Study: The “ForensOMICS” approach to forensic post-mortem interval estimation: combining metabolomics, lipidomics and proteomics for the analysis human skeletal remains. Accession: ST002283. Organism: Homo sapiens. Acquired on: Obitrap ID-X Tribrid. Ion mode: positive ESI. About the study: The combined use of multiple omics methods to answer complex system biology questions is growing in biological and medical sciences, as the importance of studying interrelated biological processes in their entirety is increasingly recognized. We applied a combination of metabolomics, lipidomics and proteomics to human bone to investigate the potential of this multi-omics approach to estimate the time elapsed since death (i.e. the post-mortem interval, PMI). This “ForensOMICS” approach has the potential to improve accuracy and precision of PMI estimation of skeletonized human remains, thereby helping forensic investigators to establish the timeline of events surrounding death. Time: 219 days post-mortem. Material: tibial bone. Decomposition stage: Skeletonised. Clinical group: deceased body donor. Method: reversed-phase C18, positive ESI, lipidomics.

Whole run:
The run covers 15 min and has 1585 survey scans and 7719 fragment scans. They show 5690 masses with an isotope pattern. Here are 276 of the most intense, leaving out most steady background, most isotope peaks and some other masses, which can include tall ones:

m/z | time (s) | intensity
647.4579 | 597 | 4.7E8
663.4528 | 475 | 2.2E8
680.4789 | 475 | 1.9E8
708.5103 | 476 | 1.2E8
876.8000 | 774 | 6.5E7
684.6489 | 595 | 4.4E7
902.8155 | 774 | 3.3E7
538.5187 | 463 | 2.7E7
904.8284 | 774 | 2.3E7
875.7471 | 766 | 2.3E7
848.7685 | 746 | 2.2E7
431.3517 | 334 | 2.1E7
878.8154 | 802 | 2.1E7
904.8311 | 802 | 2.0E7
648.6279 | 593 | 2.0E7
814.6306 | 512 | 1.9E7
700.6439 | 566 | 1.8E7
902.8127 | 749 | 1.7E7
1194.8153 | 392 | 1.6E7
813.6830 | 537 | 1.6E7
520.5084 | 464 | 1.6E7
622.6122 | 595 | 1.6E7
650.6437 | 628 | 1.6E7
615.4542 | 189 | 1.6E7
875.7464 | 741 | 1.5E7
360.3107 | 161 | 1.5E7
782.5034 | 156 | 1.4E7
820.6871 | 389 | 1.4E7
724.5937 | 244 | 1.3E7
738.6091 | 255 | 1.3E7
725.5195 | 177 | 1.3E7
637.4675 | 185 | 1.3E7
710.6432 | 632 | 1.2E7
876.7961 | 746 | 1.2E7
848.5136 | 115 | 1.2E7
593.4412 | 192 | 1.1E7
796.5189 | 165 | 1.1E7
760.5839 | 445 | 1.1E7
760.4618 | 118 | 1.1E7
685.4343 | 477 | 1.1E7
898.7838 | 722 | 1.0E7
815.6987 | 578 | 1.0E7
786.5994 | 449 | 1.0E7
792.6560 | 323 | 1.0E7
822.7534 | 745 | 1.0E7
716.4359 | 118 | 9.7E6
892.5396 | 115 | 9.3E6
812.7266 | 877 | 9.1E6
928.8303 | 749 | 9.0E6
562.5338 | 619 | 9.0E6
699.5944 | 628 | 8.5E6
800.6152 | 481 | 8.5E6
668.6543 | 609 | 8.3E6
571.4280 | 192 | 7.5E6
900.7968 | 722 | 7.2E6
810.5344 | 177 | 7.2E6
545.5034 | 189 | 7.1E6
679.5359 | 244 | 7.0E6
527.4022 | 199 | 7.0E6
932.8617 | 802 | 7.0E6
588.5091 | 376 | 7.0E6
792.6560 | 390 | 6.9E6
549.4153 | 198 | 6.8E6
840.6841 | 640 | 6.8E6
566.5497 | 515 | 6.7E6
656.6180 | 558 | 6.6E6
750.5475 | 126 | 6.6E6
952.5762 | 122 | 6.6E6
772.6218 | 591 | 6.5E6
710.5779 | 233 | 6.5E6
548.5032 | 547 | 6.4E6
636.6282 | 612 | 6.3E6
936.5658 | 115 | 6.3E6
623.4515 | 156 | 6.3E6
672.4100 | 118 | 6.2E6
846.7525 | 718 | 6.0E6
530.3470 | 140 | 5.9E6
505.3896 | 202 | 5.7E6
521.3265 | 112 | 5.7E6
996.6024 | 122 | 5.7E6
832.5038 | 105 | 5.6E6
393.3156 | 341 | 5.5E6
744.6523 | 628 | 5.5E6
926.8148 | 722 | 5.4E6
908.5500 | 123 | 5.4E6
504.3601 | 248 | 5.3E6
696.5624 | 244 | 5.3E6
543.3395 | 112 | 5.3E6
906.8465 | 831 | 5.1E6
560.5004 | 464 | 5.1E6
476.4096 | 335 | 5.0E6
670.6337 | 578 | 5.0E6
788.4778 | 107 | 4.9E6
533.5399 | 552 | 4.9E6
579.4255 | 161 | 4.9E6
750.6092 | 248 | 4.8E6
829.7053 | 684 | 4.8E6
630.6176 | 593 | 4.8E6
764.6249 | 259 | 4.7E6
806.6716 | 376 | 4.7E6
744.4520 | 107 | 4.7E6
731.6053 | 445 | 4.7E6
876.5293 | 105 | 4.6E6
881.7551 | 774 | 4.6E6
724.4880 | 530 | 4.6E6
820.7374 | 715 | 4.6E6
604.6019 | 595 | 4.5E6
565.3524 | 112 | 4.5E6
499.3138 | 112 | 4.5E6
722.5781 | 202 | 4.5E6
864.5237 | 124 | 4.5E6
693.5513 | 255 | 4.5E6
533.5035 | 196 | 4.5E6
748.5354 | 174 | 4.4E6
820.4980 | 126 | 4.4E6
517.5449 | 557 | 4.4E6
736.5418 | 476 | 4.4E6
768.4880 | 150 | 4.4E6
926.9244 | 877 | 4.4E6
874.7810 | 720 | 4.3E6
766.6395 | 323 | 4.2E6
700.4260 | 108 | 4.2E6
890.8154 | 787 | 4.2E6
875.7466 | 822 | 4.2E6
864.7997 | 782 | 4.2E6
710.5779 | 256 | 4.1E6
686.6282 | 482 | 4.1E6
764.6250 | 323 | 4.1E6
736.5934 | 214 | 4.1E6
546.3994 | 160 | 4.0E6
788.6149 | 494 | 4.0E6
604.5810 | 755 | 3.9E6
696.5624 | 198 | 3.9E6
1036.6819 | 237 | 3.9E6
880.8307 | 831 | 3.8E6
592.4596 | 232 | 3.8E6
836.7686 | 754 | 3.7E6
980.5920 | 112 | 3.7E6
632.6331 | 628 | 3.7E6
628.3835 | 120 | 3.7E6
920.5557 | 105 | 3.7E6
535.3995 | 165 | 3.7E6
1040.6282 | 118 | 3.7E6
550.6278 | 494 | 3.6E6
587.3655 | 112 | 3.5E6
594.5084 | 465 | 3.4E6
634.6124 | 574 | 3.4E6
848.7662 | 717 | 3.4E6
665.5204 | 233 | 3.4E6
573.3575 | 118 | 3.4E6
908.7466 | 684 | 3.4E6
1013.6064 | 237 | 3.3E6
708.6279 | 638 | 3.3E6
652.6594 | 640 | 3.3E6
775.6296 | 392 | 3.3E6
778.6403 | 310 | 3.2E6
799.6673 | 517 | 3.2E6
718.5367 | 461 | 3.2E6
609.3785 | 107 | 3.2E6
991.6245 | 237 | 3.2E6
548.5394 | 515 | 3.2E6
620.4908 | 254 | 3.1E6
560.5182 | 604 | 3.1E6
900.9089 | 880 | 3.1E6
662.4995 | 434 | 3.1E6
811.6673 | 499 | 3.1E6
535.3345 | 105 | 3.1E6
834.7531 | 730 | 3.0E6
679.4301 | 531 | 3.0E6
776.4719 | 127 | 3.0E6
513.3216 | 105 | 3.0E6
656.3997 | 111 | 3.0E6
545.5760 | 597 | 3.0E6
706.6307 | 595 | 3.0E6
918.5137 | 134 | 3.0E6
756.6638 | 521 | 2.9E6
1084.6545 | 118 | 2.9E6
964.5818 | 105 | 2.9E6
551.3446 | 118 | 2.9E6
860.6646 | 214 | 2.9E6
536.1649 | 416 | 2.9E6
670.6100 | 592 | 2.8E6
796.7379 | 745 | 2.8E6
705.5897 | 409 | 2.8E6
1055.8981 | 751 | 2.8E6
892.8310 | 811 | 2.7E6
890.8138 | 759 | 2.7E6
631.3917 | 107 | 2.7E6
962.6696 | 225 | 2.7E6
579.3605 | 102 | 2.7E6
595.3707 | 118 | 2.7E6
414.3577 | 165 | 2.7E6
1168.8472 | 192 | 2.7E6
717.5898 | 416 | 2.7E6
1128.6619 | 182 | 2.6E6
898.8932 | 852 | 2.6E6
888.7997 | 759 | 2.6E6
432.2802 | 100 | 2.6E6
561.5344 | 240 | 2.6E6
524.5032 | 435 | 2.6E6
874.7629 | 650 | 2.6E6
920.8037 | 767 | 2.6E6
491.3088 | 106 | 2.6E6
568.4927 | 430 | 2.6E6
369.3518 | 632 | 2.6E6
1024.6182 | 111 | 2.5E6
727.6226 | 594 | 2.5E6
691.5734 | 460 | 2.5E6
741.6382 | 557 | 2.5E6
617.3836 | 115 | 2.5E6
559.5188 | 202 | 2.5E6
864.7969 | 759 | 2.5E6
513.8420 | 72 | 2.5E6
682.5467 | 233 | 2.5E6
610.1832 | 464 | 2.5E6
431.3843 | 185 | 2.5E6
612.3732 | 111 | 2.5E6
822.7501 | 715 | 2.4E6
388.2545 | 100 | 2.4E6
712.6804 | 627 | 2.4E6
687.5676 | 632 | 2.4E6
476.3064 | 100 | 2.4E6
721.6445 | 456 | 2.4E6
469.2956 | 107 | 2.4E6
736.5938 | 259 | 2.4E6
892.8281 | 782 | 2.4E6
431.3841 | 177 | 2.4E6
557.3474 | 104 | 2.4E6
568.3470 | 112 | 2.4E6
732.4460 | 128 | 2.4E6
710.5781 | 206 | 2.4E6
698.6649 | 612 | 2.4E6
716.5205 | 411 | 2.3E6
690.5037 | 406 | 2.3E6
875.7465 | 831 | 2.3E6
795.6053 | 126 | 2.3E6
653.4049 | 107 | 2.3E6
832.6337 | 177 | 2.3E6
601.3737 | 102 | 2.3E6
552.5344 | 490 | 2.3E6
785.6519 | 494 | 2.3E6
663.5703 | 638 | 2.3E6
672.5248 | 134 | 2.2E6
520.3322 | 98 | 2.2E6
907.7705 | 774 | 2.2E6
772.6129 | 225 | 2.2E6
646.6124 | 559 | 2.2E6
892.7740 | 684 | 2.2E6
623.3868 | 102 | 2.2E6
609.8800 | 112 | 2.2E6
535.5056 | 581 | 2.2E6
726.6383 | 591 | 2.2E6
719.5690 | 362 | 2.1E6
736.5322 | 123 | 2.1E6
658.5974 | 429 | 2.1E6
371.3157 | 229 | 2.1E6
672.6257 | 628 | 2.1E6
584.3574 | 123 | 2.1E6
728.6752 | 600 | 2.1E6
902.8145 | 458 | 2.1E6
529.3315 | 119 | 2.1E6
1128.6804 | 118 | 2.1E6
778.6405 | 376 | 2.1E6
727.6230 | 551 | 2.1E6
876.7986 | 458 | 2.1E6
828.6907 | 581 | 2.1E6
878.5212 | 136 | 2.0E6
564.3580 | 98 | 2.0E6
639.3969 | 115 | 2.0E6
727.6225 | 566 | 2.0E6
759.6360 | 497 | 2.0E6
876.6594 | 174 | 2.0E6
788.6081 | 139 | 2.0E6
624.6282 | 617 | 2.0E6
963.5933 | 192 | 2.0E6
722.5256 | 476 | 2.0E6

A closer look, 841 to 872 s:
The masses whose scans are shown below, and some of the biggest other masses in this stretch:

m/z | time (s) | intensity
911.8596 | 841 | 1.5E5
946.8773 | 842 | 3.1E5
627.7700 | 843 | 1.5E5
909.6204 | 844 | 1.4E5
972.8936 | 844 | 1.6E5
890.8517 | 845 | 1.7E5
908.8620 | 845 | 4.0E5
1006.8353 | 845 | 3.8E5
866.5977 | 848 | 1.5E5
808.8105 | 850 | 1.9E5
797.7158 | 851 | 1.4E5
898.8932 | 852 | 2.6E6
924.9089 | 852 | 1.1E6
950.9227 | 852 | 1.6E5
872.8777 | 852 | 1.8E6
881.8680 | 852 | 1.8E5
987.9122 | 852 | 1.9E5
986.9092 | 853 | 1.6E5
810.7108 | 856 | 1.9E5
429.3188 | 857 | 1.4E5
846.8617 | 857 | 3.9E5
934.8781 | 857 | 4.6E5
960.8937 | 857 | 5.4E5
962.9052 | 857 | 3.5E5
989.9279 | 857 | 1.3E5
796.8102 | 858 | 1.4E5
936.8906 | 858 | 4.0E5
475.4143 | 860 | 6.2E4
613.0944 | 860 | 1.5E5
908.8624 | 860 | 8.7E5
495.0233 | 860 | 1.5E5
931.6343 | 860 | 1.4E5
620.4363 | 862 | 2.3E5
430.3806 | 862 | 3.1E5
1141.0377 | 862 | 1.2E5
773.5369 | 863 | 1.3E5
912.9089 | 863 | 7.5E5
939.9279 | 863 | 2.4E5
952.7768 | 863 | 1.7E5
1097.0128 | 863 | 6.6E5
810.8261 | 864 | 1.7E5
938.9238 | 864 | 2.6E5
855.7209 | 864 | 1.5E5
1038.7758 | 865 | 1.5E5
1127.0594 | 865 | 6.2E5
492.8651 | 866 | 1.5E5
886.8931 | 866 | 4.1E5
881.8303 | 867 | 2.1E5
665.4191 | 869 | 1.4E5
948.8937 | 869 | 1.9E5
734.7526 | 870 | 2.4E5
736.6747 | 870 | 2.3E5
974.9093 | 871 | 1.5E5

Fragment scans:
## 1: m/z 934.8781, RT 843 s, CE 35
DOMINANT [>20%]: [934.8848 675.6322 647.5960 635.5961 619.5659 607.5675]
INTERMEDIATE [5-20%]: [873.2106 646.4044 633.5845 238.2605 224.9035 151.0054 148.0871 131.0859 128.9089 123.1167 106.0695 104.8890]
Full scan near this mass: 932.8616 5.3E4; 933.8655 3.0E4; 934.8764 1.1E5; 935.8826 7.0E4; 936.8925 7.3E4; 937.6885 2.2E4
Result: triacylglycerol; TG 56:1; C59H112O6; [M+NH4]+. Only the total of carbons and double bonds is known.
Fragment ions: 934.8848 precursor | 647.5960 C42H79O4+ | 635.5961 C41H79O4+ | 619.5659 C40H75O4+ | 148.0871 C10H12O+• | 131.0859 C10H11+ | 123.1167 C9H15+

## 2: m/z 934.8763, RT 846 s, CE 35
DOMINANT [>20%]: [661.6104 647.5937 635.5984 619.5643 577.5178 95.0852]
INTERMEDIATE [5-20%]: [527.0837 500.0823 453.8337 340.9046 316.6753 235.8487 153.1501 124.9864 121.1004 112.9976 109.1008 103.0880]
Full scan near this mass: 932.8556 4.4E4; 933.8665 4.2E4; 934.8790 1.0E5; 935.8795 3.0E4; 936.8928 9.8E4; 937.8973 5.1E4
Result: triacylglycerol; TG 56:1; C59H112O6; [M+NH4]+.
Fragment ions: 661.6104 C43H81O4+ | 647.5937 C42H79O4+ | 619.5643 C40H75O4+ | 577.5178 C37H69O4+ | 121.1004 C9H13+ | 109.1008 C8H13+ | 95.0852 C7H11+

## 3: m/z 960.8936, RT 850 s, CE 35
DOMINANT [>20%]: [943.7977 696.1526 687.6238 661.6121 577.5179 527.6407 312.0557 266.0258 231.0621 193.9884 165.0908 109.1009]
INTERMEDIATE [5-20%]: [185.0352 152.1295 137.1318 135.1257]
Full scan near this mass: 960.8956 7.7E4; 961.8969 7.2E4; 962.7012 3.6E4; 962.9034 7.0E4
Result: Level 3: TG 58:2 | C61H114O6 | [M+NH4]+. Only the total of carbons and double bonds is known.
Fragment ions: 661.6121 C43H81O4+ | 577.5179 C37H69O4+ | 165.0908 C10H13O2+ | 137.1318 C10H17+ | 109.1009 C8H13+

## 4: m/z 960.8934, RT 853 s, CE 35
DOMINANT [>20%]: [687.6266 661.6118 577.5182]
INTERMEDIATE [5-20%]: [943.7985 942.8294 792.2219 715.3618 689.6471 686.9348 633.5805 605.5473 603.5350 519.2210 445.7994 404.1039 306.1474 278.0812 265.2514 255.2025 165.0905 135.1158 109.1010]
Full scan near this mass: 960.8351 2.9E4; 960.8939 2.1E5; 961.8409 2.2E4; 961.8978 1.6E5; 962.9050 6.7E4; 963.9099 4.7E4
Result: Level 3: TG 58:2 | C61H114O6 | [M+NH4]+.
Fragment ions: 687.6266 C45H83O4+ | 661.6118 C43H81O4+ | 633.5805 C41H77O4+ | 605.5473 C39H73O4+ | 603.5350 C39H71O4+ | 577.5182 C37H69O4+ | 265.2514 C18H33O+ | 165.0905 C10H13O2+ | 135.1158 C10H15+ | 109.1010 C8H13+

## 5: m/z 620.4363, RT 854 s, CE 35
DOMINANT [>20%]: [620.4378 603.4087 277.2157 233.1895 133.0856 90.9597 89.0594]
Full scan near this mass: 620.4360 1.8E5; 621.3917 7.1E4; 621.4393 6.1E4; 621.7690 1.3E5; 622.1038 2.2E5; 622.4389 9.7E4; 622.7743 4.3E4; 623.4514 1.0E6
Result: C32H62NO10+; most likely C32H58O10 as [M+NH4]+. No structure assigned. (p = 0.94).
Fragment ions: 620.4378 precursor | 603.4087 C32H59O10+ (loss of NH3) | 277.2157 C18H29O2+ | 233.1895 C16H25O+ | 89.0594 C4H9O2+
Chance of each structure for C32H58O10 [M+NH4]+: Igepal CA, CC(C)(C)CC(C)(C)c1ccc(OCCOCCOCCOCCOCCOCCOCCOCCOCCO)cc1, p=0.29 | CCCCCCCCc1ccc(OCCOCCOCCOCCOCCOCCOCCOCCOCCO)cc1, p=0.17 | CCCCCCCCc1ccccc1OCCOCCOCCOCCOCCOCCOCCOCCOCCO, p=0.03 | something else, p=0.51

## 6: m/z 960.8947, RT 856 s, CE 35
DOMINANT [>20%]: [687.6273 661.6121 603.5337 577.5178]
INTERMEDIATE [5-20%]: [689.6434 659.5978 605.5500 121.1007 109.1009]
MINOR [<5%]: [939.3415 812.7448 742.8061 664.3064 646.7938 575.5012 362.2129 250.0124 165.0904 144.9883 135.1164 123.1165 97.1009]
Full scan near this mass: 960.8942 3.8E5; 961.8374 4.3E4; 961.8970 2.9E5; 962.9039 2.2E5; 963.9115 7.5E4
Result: triacylglycerol; TG 58:2; C61H114O6; [M+NH4]+.
Fragment ions: 689.6434 C45H85O4+ | 687.6273 C45H83O4+ | 661.6121 C43H81O4+ | 605.5500 C39H73O4+ | 603.5337 C39H71O4+ | 577.5178 C37H69O4+ | 575.5012 C37H67O4+ | 121.1007 C9H13+ | 109.1009 C8H13+ | 97.1009 C7H13+

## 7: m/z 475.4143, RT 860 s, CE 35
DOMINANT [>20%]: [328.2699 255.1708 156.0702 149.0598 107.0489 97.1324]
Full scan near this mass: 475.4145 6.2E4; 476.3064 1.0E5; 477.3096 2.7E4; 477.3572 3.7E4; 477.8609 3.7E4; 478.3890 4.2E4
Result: [M+H]+ of C31H54O3; a weak lead is octadecyl 3-(3-tert-butyl-4-hydroxyphenyl)propanoate, CCCCCCCCCCCCCCCCCCOC(=O)CCc1ccc(O)c(C(C)(C)C)c1 or something close to it. (p = 0.66). Likely class: Fatty Acyls. A better scan would help confirm this.
Fragment ions: 149.0598 C9H9O2+ | 107.0489 C7H7O+

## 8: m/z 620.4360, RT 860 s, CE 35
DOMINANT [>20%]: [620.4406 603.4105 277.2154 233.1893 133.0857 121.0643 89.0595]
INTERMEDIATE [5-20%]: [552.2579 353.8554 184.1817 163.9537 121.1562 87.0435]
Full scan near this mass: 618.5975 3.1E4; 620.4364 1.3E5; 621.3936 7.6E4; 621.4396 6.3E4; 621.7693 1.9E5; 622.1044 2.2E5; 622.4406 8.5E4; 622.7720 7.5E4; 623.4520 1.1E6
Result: Small ions: 121.0643 C8H9O+, 89.0595 C4H9O2+, 87.0435 C4H7O2+. No confident formula. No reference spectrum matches. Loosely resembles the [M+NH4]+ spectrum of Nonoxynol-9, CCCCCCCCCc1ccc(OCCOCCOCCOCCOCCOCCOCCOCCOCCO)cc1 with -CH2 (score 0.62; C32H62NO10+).

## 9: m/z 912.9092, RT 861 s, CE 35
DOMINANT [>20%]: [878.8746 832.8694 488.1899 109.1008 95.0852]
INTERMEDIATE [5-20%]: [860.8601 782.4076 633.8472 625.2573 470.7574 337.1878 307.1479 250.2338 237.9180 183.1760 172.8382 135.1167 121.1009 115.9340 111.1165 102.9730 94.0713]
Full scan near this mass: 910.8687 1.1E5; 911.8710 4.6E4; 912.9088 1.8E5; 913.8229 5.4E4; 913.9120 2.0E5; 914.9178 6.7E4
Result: Small ions: 135.1167 C10H15+, 121.1009 C9H13+, 111.1165 C8H15+, 109.1008 C8H13+, 95.0852 C7H11+. No confident formula. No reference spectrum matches.

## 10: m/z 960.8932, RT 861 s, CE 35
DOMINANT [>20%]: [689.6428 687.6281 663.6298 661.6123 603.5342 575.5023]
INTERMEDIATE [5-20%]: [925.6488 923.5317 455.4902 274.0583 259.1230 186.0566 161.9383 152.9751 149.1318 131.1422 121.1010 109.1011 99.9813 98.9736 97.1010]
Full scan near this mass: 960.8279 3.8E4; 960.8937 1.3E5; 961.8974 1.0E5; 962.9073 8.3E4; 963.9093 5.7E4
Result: [M+NH4]+ of TG 58:2, C61H114O6 (rule-based lipid annotation). Only the total of carbons and double bonds is known.
Fragment ions: 689.6428 C45H85O4+ | 687.6281 C45H83O4+ | 661.6123 C43H81O4+ | 603.5342 C39H71O4+ | 575.5023 C37H67O4+ | 149.1318 C11H17+ | 131.1422 C8H19O+ | 121.1010 C9H13+ | 109.1011 C8H13+ | 97.1010 C7H13+

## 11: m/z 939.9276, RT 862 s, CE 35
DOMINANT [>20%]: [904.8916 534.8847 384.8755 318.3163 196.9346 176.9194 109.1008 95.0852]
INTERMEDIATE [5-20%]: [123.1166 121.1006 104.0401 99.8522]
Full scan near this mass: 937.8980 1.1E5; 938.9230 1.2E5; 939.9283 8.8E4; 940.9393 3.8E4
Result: Mass differences fit H2O + NH3 to 904.8916. Small ions: 123.1166 C9H15+, 121.1006 C9H13+, 109.1008 C8H13+, 95.0852 C7H11+. No confident formula. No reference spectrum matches.

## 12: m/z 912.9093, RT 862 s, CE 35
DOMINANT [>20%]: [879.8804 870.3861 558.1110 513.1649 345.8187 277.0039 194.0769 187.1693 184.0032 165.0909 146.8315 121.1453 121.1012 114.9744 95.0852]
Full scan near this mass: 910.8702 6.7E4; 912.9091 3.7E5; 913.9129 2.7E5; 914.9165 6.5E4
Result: Small ions: 165.0909 C10H13O2+, 121.1012 C9H13+, 95.0852 C7H11+. No confident formula. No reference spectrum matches.

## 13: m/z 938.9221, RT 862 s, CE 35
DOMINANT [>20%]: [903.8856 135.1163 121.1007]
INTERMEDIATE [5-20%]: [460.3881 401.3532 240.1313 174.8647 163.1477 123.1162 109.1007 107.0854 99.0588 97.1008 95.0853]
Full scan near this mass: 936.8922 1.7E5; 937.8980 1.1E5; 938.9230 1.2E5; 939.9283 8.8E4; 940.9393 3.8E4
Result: Mass differences fit H2O + NH3 to 903.8856. Small ions: 163.1477 C12H19+, 135.1163 C10H15+, 123.1162 C9H15+, 121.1007 C9H13+, 109.1007 C8H13+, 107.0854 C8H11+, 97.1008 C7H13+, 95.0853 C7H11+. No confident formula. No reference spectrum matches.

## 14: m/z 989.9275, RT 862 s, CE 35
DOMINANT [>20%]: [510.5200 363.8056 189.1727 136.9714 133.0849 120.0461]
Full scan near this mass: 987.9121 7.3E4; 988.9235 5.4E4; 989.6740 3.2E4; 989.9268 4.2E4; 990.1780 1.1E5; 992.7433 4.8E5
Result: Best ion formula, uncertain: C63H122NO6+. The selected precursor is its M+1 isotope peak. The spectrum may be mixed.

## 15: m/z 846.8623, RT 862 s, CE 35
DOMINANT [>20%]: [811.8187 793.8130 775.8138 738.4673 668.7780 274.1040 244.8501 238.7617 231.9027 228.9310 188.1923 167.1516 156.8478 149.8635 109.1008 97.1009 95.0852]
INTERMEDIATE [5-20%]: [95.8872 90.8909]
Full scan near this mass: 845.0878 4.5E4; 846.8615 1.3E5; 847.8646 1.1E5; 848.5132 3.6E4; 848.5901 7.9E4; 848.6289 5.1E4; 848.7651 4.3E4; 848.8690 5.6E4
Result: Composition C56H112NO3+; not identified further. A better scan would help confirm this.

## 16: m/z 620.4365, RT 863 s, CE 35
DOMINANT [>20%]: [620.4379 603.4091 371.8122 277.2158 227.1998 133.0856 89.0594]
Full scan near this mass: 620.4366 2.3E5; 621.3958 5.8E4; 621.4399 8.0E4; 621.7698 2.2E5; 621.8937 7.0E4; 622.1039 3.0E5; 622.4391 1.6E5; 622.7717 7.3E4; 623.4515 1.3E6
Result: [M+NH4]+ of C32H58O10; a weak lead is Igepal CA, CC(C)(C)CC(C)(C)c1ccc(OCCOCCOCCOCCOCCOCCOCCOCCOCCO)cc1 or something close to it. (p = 0.52). Likely class: Benzene and substituted derivatives.
Fragment ions: 620.4379 precursor | 603.4091 C32H59O10+ (loss of NH3) | 277.2158 C18H29O2+ | 227.1998 C14H27O2+ | 89.0594 C4H9O2+
Chance of each structure for C32H58O10 [M+NH4]+: Igepal CA, CC(C)(C)CC(C)(C)c1ccc(OCCOCCOCCOCCOCCOCCOCCOCCOCCO)cc1, p=0.39 | CCCCCCCCc1ccc(OCCOCCOCCOCCOCCOCCOCCOCCOCCO)cc1, p=0.06 | something else, p=0.55

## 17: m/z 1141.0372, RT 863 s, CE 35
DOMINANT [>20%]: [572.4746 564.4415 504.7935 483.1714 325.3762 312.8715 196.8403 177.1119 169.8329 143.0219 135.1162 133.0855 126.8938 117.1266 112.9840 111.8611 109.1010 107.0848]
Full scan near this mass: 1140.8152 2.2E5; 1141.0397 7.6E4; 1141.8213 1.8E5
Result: Small ions: 135.1162 C10H15+, 117.1266 C7H17O+, 109.1010 C8H13+, 107.0848 C8H11+. No confident formula. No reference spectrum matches. The spectrum may be mixed.

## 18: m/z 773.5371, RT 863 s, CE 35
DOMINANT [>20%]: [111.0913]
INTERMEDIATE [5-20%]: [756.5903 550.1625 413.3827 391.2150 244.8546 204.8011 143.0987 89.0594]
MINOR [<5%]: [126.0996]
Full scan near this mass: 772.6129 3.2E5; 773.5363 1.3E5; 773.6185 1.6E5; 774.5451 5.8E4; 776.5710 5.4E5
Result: Small ions: 111.0913 C6H11N2+, 89.0594 C4H9O2+. No confident formula. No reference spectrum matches. The spectrum may be mixed.

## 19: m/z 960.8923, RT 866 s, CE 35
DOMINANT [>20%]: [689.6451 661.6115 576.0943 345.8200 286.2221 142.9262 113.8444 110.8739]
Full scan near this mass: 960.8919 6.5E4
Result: C61H118NO6+; most likely C61H114O6 as [M+NH4]+. No structure assigned. Some main peaks are unassigned, so the spectrum may be mixed.

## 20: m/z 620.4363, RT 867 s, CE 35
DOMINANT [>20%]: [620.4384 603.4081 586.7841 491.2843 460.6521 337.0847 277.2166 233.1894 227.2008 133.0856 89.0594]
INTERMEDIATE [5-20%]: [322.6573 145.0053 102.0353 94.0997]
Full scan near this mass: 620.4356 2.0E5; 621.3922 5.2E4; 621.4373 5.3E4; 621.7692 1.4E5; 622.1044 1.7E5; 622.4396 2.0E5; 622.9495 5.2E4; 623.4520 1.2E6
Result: C32H62NO10+; most likely C32H58O10 as [M+NH4]+. No structure assigned. (p = 0.92).
Fragment ions: 620.4384 precursor | 603.4081 C32H59O10+ (loss of NH3) | 491.2843 C24H43O10+ | 233.1894 C16H25O+ | 227.2008 C14H27O2+ | 89.0594 C4H9O2+
Chance of each structure for C32H58O10 [M+NH4]+: Igepal CA, CC(C)(C)CC(C)(C)c1ccc(OCCOCCOCCOCCOCCOCCOCCOCCOCCO)cc1, p=0.29 | CCCCCCCCc1ccc(OCCOCCOCCOCCOCCOCCOCCOCCOCCO)cc1, p=0.17 | CCCCCCCCc1ccccc1OCCOCCOCCOCCOCCOCCOCCOCCOCCO, p=0.03 | something else, p=0.51

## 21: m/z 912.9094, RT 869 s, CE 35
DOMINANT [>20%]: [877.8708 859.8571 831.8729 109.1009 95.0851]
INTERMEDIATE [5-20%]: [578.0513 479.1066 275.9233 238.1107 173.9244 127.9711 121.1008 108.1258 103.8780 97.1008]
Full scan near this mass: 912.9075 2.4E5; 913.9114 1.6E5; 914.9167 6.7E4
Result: Best ion formula, uncertain: C61H118NO3+. (p = 0.63).
Fragment ions: 877.8708 C61H113O2+ (loss of H2O + NH3) | 121.1008 C9H13+ | 109.1009 C8H13+ | 97.1008 C7H13+ | 95.0851 C7H11+

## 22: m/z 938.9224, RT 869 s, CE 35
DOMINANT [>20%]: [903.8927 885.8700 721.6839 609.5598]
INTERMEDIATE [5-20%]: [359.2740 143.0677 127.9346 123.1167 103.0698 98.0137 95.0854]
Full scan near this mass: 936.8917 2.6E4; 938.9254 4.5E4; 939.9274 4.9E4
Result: Small ions: 123.1167 C9H15+, 95.0854 C7H11+. No confident formula. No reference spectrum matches.

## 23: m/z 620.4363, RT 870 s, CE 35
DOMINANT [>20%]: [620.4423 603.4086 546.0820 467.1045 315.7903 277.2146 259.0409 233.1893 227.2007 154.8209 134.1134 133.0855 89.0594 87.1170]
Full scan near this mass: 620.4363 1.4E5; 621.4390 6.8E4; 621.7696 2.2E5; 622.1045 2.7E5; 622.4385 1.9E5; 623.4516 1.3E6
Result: C32H62NO10+; most likely C32H58O10 as [M+NH4]+. No structure assigned. (p = 0.91).
Fragment ions: 620.4423 precursor | 603.4086 C32H59O10+ (loss of NH3) | 277.2146 C18H29O2+ | 233.1893 C16H25O+ | 227.2007 C14H27O2+ | 89.0594 C4H9O2+ | 87.1170 C6H15+
Chance of each structure for C32H58O10 [M+NH4]+: Igepal CA, CC(C)(C)CC(C)(C)c1ccc(OCCOCCOCCOCCOCCOCCOCCOCCOCCO)cc1, p=0.28 | CCCCCCCCc1ccc(OCCOCCOCCOCCOCCOCCOCCOCCOCCO)cc1, p=0.17 | CCCCCCCCc1ccccc1OCCOCCOCCOCCOCCOCCOCCOCCOCCO, p=0.03 | something else, p=0.52

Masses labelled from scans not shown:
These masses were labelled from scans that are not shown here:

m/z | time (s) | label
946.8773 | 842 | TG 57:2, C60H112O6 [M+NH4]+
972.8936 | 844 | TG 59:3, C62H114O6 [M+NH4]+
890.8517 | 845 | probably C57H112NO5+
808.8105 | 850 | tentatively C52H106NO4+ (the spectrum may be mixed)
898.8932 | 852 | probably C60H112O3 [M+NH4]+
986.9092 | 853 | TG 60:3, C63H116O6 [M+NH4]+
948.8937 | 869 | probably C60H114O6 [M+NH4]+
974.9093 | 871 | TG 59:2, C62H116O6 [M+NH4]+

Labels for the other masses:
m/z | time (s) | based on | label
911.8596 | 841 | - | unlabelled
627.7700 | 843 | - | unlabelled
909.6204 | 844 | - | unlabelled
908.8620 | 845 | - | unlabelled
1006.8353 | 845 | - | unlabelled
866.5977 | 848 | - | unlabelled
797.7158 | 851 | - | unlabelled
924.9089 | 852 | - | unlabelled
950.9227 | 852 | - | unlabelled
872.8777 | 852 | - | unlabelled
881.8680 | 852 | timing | probably [M+H]+ of the molecule that gives 898.8932 (C60H112O3)
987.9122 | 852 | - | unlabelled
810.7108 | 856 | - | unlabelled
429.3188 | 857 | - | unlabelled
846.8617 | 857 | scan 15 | probably C56H112NO3+
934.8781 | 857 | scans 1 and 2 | TG 56:1, C59H112O6 [M+NH4]+
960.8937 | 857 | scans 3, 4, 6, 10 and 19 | TG 58:2, C61H114O6 [M+NH4]+
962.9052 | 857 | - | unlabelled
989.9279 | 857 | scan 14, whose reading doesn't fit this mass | unlabelled
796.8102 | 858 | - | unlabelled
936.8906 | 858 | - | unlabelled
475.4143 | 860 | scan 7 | tentatively octadecyl 3-(3-tert-butyl-4-hydroxyphenyl)propanoate or an isomer, C31H54O3 [M+H]+, usually a lab contaminant
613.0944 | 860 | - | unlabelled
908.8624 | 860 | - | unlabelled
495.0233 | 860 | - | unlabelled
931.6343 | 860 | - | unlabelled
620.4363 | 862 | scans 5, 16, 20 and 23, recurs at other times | tentatively Igepal CA or an isomer, C32H58O10 [M+NH4]+, usually a lab contaminant (perhaps background, or a peak's tail)
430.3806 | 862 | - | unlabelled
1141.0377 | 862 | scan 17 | unlabelled
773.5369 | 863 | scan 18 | unlabelled
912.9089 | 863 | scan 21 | tentatively C61H118NO3+
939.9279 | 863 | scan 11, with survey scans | probably an isotope peak of 938.9238
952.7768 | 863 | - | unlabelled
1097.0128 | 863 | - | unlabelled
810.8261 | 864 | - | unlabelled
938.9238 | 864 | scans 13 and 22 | unlabelled
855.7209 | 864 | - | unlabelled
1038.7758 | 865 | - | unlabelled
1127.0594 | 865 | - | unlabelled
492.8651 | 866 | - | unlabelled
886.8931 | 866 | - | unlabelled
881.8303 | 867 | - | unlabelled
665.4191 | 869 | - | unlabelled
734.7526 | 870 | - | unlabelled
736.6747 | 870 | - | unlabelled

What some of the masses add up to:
- At 852 s, 2 masses probably come from one molecule, C60H112O3: 898.8932 [M+NH4]+ and 881.8680 [M+H]+.